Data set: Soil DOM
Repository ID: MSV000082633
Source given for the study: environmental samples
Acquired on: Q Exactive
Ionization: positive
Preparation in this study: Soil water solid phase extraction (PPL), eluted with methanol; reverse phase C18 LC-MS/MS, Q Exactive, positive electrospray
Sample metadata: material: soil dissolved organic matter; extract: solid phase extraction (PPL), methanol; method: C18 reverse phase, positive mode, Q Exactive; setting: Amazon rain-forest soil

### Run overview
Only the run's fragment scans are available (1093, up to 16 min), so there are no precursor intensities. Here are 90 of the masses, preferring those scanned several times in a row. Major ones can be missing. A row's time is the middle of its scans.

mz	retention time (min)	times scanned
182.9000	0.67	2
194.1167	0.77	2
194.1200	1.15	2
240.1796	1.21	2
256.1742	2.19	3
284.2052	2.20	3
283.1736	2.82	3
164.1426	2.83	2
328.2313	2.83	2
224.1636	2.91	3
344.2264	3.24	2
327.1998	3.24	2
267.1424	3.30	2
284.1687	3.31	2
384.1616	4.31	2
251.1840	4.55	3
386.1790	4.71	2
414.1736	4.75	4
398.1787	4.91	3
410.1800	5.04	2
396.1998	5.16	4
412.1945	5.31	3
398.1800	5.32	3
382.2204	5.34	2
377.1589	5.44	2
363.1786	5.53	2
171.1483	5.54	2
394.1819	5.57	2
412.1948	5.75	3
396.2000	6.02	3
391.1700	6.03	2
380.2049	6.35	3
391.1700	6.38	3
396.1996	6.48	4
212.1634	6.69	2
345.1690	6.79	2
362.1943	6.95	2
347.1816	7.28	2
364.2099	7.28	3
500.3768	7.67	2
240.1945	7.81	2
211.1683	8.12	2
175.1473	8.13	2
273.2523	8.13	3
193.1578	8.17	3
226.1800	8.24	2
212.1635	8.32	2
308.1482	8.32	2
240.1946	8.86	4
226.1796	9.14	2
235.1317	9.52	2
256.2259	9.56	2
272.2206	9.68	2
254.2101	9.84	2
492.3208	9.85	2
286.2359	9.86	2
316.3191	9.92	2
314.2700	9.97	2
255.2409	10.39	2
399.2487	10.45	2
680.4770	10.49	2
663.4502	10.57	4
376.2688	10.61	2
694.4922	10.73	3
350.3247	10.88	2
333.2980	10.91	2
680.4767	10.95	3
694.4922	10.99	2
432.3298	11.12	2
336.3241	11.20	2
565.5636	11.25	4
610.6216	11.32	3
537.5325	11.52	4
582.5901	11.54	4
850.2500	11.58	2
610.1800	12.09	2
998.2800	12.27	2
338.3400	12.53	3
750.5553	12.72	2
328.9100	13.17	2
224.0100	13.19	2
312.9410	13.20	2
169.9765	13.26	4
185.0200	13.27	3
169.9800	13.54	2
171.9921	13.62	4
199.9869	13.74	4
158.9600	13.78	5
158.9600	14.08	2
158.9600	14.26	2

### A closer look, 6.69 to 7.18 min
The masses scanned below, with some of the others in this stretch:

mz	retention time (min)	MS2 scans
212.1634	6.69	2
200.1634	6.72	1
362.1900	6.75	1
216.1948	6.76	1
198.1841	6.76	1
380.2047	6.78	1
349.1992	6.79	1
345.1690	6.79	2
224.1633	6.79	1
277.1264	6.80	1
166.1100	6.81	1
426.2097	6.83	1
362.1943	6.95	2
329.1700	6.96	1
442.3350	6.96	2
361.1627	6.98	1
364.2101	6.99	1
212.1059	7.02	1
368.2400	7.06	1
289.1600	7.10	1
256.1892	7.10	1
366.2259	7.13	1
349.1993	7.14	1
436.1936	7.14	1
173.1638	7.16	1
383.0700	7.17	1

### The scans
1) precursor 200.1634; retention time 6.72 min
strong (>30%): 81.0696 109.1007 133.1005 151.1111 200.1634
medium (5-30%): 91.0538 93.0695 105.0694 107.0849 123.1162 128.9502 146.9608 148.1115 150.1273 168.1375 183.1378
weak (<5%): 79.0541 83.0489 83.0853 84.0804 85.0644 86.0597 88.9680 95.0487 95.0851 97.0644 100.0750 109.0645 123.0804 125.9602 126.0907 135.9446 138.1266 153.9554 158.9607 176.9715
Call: The ion is C11H22NO2+.
Fragment ions:
- 79.0541: C6H7+
- 81.0696: C6H9+ (C5H13NO2 lost)
- 83.0489: C5H7O+ (C6H15NO lost)
- 84.0804: C5H10N+ (C6H12O2 lost)
- 85.0644: C5H9O+ (C6H13NO lost)
- 86.0597: C4H8NO+ (C7H14O lost)
- 91.0538: C7H7+
- 93.0695: C7H9+
- 95.0851: C7H11+ (C4H11NO2 lost)
- 97.0644: C6H9O+ (C5H13NO lost)
- 100.0750: C5H10NO+ (C6H12O lost)
- 105.0694: C8H9+
- 107.0849: C8H11+
- 109.1007: C8H13+ (C3H9NO2 lost)
- 123.1162: C9H15+ (C2H7NO2 lost)
- 133.1005: C10H13+
- 148.1115: C10H14N+
- 150.1273: C10H16N+
- 151.1111: C10H15O+
- 168.1375: C10H18NO+ (CH4O lost)
- 183.1378: C11H19O2+ (NH3 lost)
- 200.1634: C11H22NO2+ (precursor)

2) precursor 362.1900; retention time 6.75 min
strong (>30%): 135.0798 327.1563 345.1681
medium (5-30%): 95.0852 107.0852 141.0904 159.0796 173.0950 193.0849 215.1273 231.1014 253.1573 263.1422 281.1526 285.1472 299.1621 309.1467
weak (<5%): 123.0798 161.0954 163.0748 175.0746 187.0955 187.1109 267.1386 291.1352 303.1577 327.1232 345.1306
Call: Fragments with one fitting formula: 141.0904 C8H13O2+, 135.0798 C9H11O+, 107.0852 C8H11+, 95.0852 C7H11+. No confident formula. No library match.

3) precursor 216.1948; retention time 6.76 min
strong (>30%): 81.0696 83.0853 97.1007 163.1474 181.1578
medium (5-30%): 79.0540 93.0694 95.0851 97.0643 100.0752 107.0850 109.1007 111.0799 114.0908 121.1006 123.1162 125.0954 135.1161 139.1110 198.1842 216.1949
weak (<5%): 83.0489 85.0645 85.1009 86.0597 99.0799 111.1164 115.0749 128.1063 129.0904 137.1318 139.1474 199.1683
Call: The ion is C12H26NO2+.
Fragment ions:
- 79.0540: C6H7+
- 81.0696: C6H9+
- 83.0853: C6H11+ (C6H15NO2 lost)
- 85.0645: C5H9O+ (C7H17NO lost)
- 93.0694: C7H9+
- 95.0851: C7H11+
- 97.0643: C6H9O+
- 97.1007: C7H13+ (C5H13NO2 lost)
- 100.0752: C5H10NO+ (C7H16O lost)
- 107.0850: C8H11+
- 109.1007: C8H13+
- 111.0799: C7H11O+
- 114.0908: C6H12NO+ (C6H14O lost)
- 115.0749: C6H11O2+ (C6H15N lost)
- 121.1006: C9H13+
- 123.1162: C9H15+
- 135.1161: C10H15+
- 139.1110: C9H15O+
- 163.1474: C12H19+ (2 H2O + NH3 lost)
- 181.1578: C12H21O+ (H2O + NH3 lost)
- 198.1842: C12H24NO+ (H2O lost)
- 199.1683: C12H23O2+ (NH3 lost)
- 216.1949: C12H26NO2+ (precursor)

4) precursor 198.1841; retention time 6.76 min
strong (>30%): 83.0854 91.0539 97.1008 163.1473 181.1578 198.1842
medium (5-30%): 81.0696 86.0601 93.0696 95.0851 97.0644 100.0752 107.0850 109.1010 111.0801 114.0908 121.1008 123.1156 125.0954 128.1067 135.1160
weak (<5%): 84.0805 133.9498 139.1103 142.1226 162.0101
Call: The ion is C12H24NO+.
Fragment ions:
- 81.0696: C6H9+ (C6H15NO lost)
- 83.0854: C6H11+ (C6H13NO lost)
- 84.0805: C5H10N+ (C7H14O lost)
- 86.0601: C4H8NO+ (C8H16 lost)
- 91.0539: C7H7+
- 93.0696: C7H9+
- 95.0851: C7H11+ (C5H13NO lost)
- 97.0644: C6H9O+ (C6H15N lost)
- 97.1008: C7H13+ (C5H11NO lost)
- 100.0752: C5H10NO+ (C7H14 lost)
- 107.0850: C8H11+
- 109.1010: C8H13+ (C4H11NO lost)
- 111.0801: C7H11O+ (C5H13N lost)
- 114.0908: C6H12NO+ (C6H12 lost)
- 121.1008: C9H13+
- 123.1156: C9H15+ (C3H9NO lost)
- 125.0954: C8H13O+ (C4H11N lost)
- 128.1067: C7H14NO+ (C5H10 lost)
- 135.1160: C10H15+
- 139.1103: C9H15O+ (C3H9N lost)
- 142.1226: C8H16NO+ (C4H8 lost)
- 163.1473: C12H19+ (H2O + NH3 lost)
- 181.1578: C12H21O+ (NH3 lost)
- 198.1842: C12H24NO+ (precursor)

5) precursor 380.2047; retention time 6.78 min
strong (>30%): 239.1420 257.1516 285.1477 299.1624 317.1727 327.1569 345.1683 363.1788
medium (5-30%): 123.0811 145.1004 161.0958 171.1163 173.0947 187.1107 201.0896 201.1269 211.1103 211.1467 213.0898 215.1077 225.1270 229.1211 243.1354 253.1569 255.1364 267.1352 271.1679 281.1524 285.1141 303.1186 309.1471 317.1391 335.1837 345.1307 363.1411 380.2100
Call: Ion C20H30NO6+, likely [M+NH4]+ of C20H26O6; structure open.
Fragment ions:
- 145.1004: C11H13+
- 161.0958: C11H13O+
- 171.1163: C13H15+
- 173.0947: C12H13O+
- 187.1107: C13H15O+ (C7H15NO5 lost)
- 201.0896: C13H13O2+ (C7H17NO4 lost)
- 201.1269: C14H17O+ (C6H13NO5 lost)
- 211.1467: C16H19+ (C4H11NO6 lost)
- 229.1211: C15H17O2+ (C5H13NO4 lost)
- 239.1420: C17H19O+
- 253.1569: C18H21O+
- 255.1364: C17H19O2+
- 257.1516: C17H21O2+ (C3H9NO4 lost)
- 271.1679: C18H23O2+ (C2H7NO4 lost)
- 281.1524: C19H21O2+
- 285.1477: C18H21O3+
- 299.1624: C19H23O3+
- 309.1471: C20H21O3+
- 317.1727: C19H25O4+ (CH5NO2 lost)
- 327.1569: C20H23O4+ (2 H2O + NH3 lost)
- 335.1837: C19H27O5+ (CH3NO lost)
- 345.1683: C20H25O5+ (H2O + NH3 lost)
- 363.1788: C20H27O6+ (NH3 lost)

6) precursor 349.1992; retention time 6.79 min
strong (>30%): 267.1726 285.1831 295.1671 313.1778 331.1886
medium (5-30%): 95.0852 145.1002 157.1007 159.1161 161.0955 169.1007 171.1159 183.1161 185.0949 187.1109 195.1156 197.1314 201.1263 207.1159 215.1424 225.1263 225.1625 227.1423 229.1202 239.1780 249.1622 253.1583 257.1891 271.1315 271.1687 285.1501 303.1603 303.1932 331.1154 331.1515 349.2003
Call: The ion is C20H29O5+.
Fragment ions:
- 95.0852: C7H11+
- 145.1002: C11H13+
- 157.1007: C12H13+ (C8H16O5 lost)
- 159.1161: C12H15+ (C8H14O5 lost)
- 161.0955: C11H13O+ (C9H16O4 lost)
- 169.1007: C13H13+ (C7H16O5 lost)
- 171.1159: C13H15+ (C7H14O5 lost)
- 183.1161: C14H15+ (C6H14O5 lost)
- 185.0949: C13H13O+ (C7H16O4 lost)
- 187.1109: C13H15O+ (C7H14O4 lost)
- 197.1314: C15H17+ (C5H12O5 lost)
- 201.1263: C14H17O+ (C6H12O4 lost)
- 215.1424: C15H19O+ (C5H10O4 lost)
- 225.1625: C17H21+ (C3H8O5 lost)
- 227.1423: C16H19O+ (C4H10O4 lost)
- 239.1780: C18H23+ (C2H6O5 lost)
- 249.1622: C19H21+
- 253.1583: C18H21O+
- 257.1891: C18H25O+ (C2H4O4 lost)
- 267.1726: C19H23O+
- 271.1315: C17H19O3+
- 271.1687: C18H23O2+ (C2H6O3 lost)
- 285.1831: C19H25O2+ (CH2O2 + H2O lost)
- 295.1671: C20H23O2+ (3 H2O lost)
- 303.1932: C19H27O3+ (CH2O2 lost)
- 313.1778: C20H25O3+ (2 H2O lost)
- 331.1886: C20H27O4+ (H2O lost)
- 349.2003: C20H29O5+ (precursor)

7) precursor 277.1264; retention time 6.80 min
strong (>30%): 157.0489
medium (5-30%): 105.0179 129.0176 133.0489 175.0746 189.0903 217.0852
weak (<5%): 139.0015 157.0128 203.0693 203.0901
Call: [M+H]+ of Triethyl citrate (C12H20O7); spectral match. CCOC(=O)CC(O)(CC(=O)OCC)C(=O)OCC.
Fragment ions:
- 105.0179: C3H5O4+ (C9H16O3 lost)
- 129.0176: C5H5O4+ (C7H16O3 lost)
- 133.0489: C5H9O4+ (C7H12O3 lost)
- 157.0489: C7H9O4+ (C5H12O3 lost)
- 203.0901: C9H15O5+ (C3H6O2 lost)

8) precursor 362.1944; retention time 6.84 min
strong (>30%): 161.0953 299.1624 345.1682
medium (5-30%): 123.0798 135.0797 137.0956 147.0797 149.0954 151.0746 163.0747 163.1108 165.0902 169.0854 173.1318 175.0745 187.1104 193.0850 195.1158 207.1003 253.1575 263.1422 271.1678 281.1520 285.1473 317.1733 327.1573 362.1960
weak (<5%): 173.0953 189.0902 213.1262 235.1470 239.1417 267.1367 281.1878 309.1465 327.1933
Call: Ion C20H28NO5+, likely [M+NH4]+ of C20H24O5; structure open.
Fragment ions:
- 123.0798: C8H11O+
- 135.0797: C9H11O+
- 137.0956: C9H13O+
- 147.0797: C10H11O+
- 149.0954: C10H13O+
- 151.0746: C9H11O2+
- 161.0953: C11H13O+
- 163.0747: C10H11O2+ (C10H17NO3 lost)
- 163.1108: C11H15O+ (C9H13NO4 lost)
- 165.0902: C10H13O2+ (C10H15NO3 lost)
- 169.0854: C9H13O3+ (C11H15NO2 lost)
- 173.0953: C12H13O+ (C8H15NO4 lost)
- 173.1318: C13H17+ (C7H11NO5 lost)
- 175.0745: C11H11O2+ (C9H17NO3 lost)
- 187.1104: C13H15O+ (C7H13NO4 lost)
- 189.0902: C12H13O2+ (C8H15NO3 lost)
- 193.0850: C11H13O3+ (C9H15NO2 lost)
- 195.1158: C15H15+ (C5H13NO5 lost)
- 207.1003: C12H15O3+ (C8H13NO2 lost)
- 213.1262: C15H17O+ (C5H11NO4 lost)
- 253.1575: C18H21O+ (C2H7NO4 lost)
- 263.1422: C19H19O+
- 267.1367: C18H19O2+
- 271.1678: C18H23O2+ (C2H5NO3 lost)
- 281.1520: C19H21O2+
- 285.1473: C18H21O3+ (C2H7NO2 lost)
- 299.1624: C19H23O3+ (CH5NO2 lost)
- 309.1465: C20H21O3+ (2 H2O + NH3 lost)
- 317.1733: C19H25O4+ (CH3NO lost)
- 327.1573: C20H23O4+ (H2O + NH3 lost)
- 345.1682: C20H25O5+ (NH3 lost)
- 362.1960: C20H28NO5+ (precursor)

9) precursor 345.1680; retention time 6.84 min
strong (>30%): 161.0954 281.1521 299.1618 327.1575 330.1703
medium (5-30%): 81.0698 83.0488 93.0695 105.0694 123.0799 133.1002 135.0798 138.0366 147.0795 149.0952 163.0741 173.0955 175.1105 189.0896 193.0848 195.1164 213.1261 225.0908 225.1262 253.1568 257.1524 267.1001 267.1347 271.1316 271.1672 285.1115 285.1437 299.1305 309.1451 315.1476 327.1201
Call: Appears at about the same time as scan 5, and together they fit one molecule, C20H26O6, as [M+NH4]+ there and [M+H-H2O]+ here. That would make the ion C20H25O5+.
Fragment ions:
- 81.0698: C6H9+
- 83.0488: C5H7O+
- 93.0695: C7H9+
- 105.0694: C8H9+
- 123.0799: C8H11O+
- 133.1002: C10H13+
- 135.0798: C9H11O+
- 147.0795: C10H11O+ (C10H14O4 lost)
- 149.0952: C10H13O+ (C10H12O4 lost)
- 161.0954: C11H13O+ (C9H12O4 lost)
- 163.0741: C10H11O2+ (C10H14O3 lost)
- 173.0955: C12H13O+ (C8H12O4 lost)
- 175.1105: C12H15O+ (C8H10O4 lost)
- 189.0896: C12H13O2+ (C8H12O3 lost)
- 193.0848: C11H13O3+ (C9H12O2 lost)
- 195.1164: C15H15+ (C5H10O5 lost)
- 213.1261: C15H17O+ (C5H8O4 lost)
- 225.0908: C15H13O2+ (C5H12O3 lost)
- 225.1262: C16H17O+ (C4H8O4 lost)
- 253.1568: C18H21O+ (C2H4O4 lost)
- 257.1524: C17H21O2+ (C3H4O3 lost)
- 267.1001: C17H15O3+
- 271.1316: C17H19O3+ (C3H6O2 lost)
- 271.1672: C18H23O2+ (C2H2O3 lost)
- 281.1521: C19H21O2+ (CH2O2 + H2O lost)
- 285.1115: C17H17O4+ (C3H8O lost)
- 299.1618: C19H23O3+ (CH2O2 lost)
- 327.1575: C20H23O4+ (H2O lost)

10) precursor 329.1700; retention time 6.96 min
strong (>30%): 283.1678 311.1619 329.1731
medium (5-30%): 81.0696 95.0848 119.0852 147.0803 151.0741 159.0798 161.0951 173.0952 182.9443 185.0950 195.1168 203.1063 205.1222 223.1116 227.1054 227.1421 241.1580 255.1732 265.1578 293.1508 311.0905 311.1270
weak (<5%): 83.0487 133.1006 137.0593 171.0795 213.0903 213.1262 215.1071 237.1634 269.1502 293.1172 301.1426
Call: Fragments with one fitting formula: 119.0852 C9H11+, 95.0848 C7H11+, 81.0696 C6H9+. No confident formula. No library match.

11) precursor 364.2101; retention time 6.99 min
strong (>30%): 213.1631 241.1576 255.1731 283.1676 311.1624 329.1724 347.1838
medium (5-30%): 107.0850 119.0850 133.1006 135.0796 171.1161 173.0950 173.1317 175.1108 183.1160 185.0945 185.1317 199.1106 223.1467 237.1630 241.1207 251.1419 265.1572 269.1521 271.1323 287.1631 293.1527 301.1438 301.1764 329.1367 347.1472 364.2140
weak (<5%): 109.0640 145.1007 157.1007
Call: Ion C20H30NO5+, likely [M+NH4]+ of C20H26O5; structure open.
Fragment ions:
- 107.0850: C8H11+
- 109.0640: C7H9O+
- 119.0850: C9H11+
- 133.1006: C10H13+
- 135.0796: C9H11O+
- 145.1007: C11H13+
- 157.1007: C12H13+
- 171.1161: C13H15+ (C7H15NO5 lost)
- 173.0950: C12H13O+ (C8H17NO4 lost)
- 173.1317: C13H17+ (C7H13NO5 lost)
- 175.1108: C12H15O+ (C8H15NO4 lost)
- 183.1160: C14H15+ (C6H15NO5 lost)
- 185.0945: C13H13O+ (C7H17NO4 lost)
- 185.1317: C14H17+ (C6H13NO5 lost)
- 199.1106: C14H15O+ (C6H15NO4 lost)
- 213.1631: C16H21+ (C4H9NO5 lost)
- 223.1467: C17H19+
- 237.1630: C18H21+
- 241.1576: C17H21O+ (C3H9NO4 lost)
- 251.1419: C18H19O+
- 255.1731: C18H23O+ (C2H7NO4 lost)
- 265.1572: C19H21O+
- 269.1521: C18H21O2+
- 271.1323: C17H19O3+
- 283.1676: C19H23O2+
- 287.1631: C18H23O3+ (C2H7NO2 lost)
- 293.1527: C20H21O2+
- 311.1624: C20H23O3+ (2 H2O + NH3 lost)
- 329.1724: C20H25O4+ (H2O + NH3 lost)
- 347.1838: C20H27O5+ (NH3 lost)
- 364.2140: C20H30NO5+ (precursor)

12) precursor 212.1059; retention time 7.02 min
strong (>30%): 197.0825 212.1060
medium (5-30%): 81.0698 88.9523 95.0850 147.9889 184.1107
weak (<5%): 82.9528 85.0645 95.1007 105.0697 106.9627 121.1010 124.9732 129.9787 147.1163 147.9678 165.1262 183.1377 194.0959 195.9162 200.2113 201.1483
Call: Tentative composition C14H14NO+.
Fragment ions:
- 81.0698: C6H9+ (C8H5NO lost)
- 85.0645: C5H9O+ (C9H5N lost)
- 184.1107: C13H14N+ (CO lost)
- 194.0959: C14H12N+ (H2O lost)
- 197.0825: C13H11NO+•
- 212.1060: C14H14NO+ (precursor)

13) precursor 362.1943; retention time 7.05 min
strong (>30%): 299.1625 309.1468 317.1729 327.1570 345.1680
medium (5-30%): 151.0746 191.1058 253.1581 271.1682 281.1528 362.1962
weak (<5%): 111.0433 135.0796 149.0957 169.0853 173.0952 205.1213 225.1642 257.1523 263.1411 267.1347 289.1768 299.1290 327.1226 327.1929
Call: Ion C20H28NO5+, likely [M+NH4]+ of C20H24O5; structure open.
Fragment ions:
- 151.0746: C9H11O2+
- 191.1058: C12H15O2+ (C8H13NO3 lost)
- 205.1213: C13H17O2+ (C7H11NO3 lost)
- 253.1581: C18H21O+ (C2H7NO4 lost)
- 271.1682: C18H23O2+ (C2H5NO3 lost)
- 281.1528: C19H21O2+
- 299.1625: C19H23O3+ (CH5NO2 lost)
- 309.1468: C20H21O3+ (2 H2O + NH3 lost)
- 317.1729: C19H25O4+ (CH3NO lost)
- 327.1570: C20H23O4+ (H2O + NH3 lost)
- 345.1680: C20H25O5+ (NH3 lost)
- 362.1962: C20H28NO5+ (precursor)

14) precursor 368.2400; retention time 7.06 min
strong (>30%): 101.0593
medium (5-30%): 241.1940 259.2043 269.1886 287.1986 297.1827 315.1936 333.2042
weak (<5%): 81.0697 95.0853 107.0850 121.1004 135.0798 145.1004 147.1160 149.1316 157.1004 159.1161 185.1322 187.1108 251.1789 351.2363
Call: Precursor loses H2O + NH3 to 333.2042. Fragments with one fitting formula: 101.0593 C5H9O2+. Formula candidates: C20H34NO5+ 0.49. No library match.

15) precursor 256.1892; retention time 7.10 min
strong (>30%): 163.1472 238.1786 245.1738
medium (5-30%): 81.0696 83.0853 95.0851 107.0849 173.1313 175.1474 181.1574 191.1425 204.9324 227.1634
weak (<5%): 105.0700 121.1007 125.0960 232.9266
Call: The ion is C14H26NO3+.
Fragment ions:
- 81.0696: C6H9+ (C8H17NO3 lost)
- 83.0853: C6H11+ (C8H15NO3 lost)
- 95.0851: C7H11+ (C7H15NO3 lost)
- 105.0700: C8H9+
- 107.0849: C8H11+ (C6H15NO3 lost)
- 121.1007: C9H13+ (C5H13NO3 lost)
- 125.0960: C8H13O+ (C6H13NO2 lost)
- 163.1472: C12H19+ (C2H7NO3 lost)
- 173.1313: C13H17+
- 175.1474: C13H19+
- 181.1574: C12H21O+ (C2H5NO2 lost)
- 191.1425: C13H19O+
- 227.1634: C13H23O3+ (CH3N lost)
- 238.1786: C14H24NO2+ (H2O lost)

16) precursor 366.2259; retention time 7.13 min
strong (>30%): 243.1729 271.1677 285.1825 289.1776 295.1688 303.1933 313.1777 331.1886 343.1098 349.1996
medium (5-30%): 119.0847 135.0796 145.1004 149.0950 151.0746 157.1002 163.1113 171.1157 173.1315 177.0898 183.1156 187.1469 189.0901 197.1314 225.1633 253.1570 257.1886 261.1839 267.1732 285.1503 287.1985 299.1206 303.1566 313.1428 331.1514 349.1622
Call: Ion C20H32NO5+, likely [M+NH4]+ of C20H28O5; structure open.
Fragment ions:
- 119.0847: C9H11+
- 135.0796: C9H11O+
- 145.1004: C11H13+
- 149.0950: C10H13O+
- 151.0746: C9H11O2+
- 157.1002: C12H13+
- 163.1113: C11H15O+
- 171.1157: C13H15+ (C7H17NO5 lost)
- 173.1315: C13H17+ (C7H15NO5 lost)
- 177.0898: C11H13O2+ (C9H19NO3 lost)
- 183.1156: C14H15+
- 187.1469: C14H19+ (C6H13NO5 lost)
- 189.0901: C12H13O2+ (C8H19NO3 lost)
- 197.1314: C15H17+
- 225.1633: C17H21+
- 243.1729: C17H23O+ (C3H9NO4 lost)
- 253.1570: C18H21O+
- 257.1886: C18H25O+ (C2H7NO4 lost)
- 261.1839: C17H25O2+ (C3H7NO3 lost)
- 267.1732: C19H23O+
- 271.1677: C18H23O2+
- 285.1825: C19H25O2+
- 287.1985: C19H27O2+ (CH5NO3 lost)
- 289.1776: C18H25O3+ (C2H7NO2 lost)
- 295.1688: C20H23O2+
- 303.1566: C18H23O4+
- 303.1933: C19H27O3+ (CH5NO2 lost)
- 313.1777: C20H25O3+ (2 H2O + NH3 lost)
- 331.1886: C20H27O4+ (H2O + NH3 lost)
- 349.1996: C20H29O5+ (NH3 lost)

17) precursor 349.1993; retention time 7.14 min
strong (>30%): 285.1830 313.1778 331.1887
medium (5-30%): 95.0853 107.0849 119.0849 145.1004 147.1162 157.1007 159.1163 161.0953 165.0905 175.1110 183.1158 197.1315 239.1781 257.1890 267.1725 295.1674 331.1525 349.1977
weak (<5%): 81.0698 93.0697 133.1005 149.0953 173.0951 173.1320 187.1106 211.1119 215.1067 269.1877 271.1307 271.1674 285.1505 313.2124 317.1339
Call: Appears at about the same time as scan 16, and the two masses fit one molecule, C20H28O5, as [M+NH4]+ there and [M+H]+ here. So this ion is probably C20H29O5+.
Fragment ions:
- 93.0697: C7H9+
- 95.0853: C7H11+
- 107.0849: C8H11+
- 119.0849: C9H11+
- 133.1005: C10H13+
- 145.1004: C11H13+
- 147.1162: C11H15+
- 157.1007: C12H13+ (C8H16O5 lost)
- 159.1163: C12H15+ (C8H14O5 lost)
- 161.0953: C11H13O+ (C9H16O4 lost)
- 165.0905: C10H13O2+ (C10H16O3 lost)
- 173.0951: C12H13O+ (C8H16O4 lost)
- 175.1110: C12H15O+ (C8H14O4 lost)
- 183.1158: C14H15+ (C6H14O5 lost)
- 187.1106: C13H15O+ (C7H14O4 lost)
- 197.1315: C15H17+ (C5H12O5 lost)
- 239.1781: C18H23+ (C2H6O5 lost)
- 257.1890: C18H25O+ (C2H4O4 lost)
- 267.1725: C19H23O+
- 269.1877: C19H25O+ (CH4O4 lost)
- 271.1307: C17H19O3+
- 271.1674: C18H23O2+ (C2H6O3 lost)
- 285.1830: C19H25O2+ (CH2O2 + H2O lost)
- 295.1674: C20H23O2+ (3 H2O lost)
- 313.1778: C20H25O3+ (2 H2O lost)
- 331.1887: C20H27O4+ (H2O lost)
- 349.1977: C20H29O5+ (precursor)

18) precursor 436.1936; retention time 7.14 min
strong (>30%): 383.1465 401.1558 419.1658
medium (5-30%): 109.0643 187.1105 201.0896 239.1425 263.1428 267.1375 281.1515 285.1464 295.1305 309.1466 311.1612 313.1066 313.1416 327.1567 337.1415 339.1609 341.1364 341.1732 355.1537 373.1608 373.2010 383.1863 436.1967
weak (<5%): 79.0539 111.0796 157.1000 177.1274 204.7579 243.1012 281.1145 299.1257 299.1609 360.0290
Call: Tentative composition C22H30NO8+.
Fragment ions:
- 79.0539: C6H7+
- 109.0643: C7H9O+
- 111.0796: C7H11O+
- 157.1000: C12H13+
- 177.1274: C12H17O+
- 187.1105: C13H15O+
- 201.0896: C13H13O2+
- 239.1425: C17H19O+ (C5H11NO7 lost)
- 243.1012: C15H15O3+ (C7H15NO5 lost)
- 263.1428: C19H19O+
- 267.1375: C18H19O2+ (C4H11NO6 lost)
- 281.1515: C19H21O2+ (C3H9NO6 lost)
- 285.1464: C18H21O3+ (C4H9NO5 lost)
- 295.1305: C19H19O3+
- 299.1257: C18H19O4+ (C4H11NO4 lost)
- 309.1466: C20H21O3+
- 313.1416: C19H21O4+ (C3H9NO4 lost)
- 327.1567: C20H23O4+ (C2H7NO4 lost)
- 337.1415: C21H21O4+
- 341.1364: C20H21O5+
- 341.1732: C21H25O4+ (CH5NO4 lost)
- 355.1537: C21H23O5+
- 383.1465: C22H23O6+ (2 H2O + NH3 lost)
- 436.1967: C22H30NO8+ (precursor)

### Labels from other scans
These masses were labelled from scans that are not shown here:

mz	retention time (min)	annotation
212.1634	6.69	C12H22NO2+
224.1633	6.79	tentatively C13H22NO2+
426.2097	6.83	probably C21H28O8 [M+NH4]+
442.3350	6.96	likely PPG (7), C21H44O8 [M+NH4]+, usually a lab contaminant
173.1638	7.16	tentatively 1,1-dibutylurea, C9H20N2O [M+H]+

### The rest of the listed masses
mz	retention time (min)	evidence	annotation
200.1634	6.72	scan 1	C11H22NO2+
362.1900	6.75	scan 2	unlabelled
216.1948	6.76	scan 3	C12H26NO2+
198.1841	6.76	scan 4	C12H24NO+
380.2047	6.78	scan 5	probably C20H26O6 [M+NH4]+
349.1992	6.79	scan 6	C20H29O5+
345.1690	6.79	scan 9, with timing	probably [M+H-H2O]+ of the molecule that gives 380.2047 (C20H26O6)
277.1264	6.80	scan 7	putatively Triethyl citrate, C12H20O7 [M+H]+, usually a lab contaminant
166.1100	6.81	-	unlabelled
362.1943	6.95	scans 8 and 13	probably C20H24O5 [M+NH4]+
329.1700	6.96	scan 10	unlabelled
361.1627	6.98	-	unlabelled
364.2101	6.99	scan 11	probably C20H26O5 [M+NH4]+
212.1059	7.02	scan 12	tentatively C14H14NO+
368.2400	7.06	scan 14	unlabelled
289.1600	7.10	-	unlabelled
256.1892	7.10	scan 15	C14H26NO3+
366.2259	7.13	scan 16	probably C20H28O5 [M+NH4]+
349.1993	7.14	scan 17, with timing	probably [M+H]+ of the molecule that gives 366.2259 (C20H28O5)
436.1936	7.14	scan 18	tentatively C22H30NO8+
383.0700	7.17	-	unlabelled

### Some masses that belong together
- At 6.78 min, 2 masses probably come from one molecule, C20H26O6: 380.2047 [M+NH4]+ and 345.1690 [M+H-H2O]+.
- At 7.13 min, 2 masses probably come from one molecule, C20H28O5: 366.2259 [M+NH4]+ and 349.1993 [M+H]+.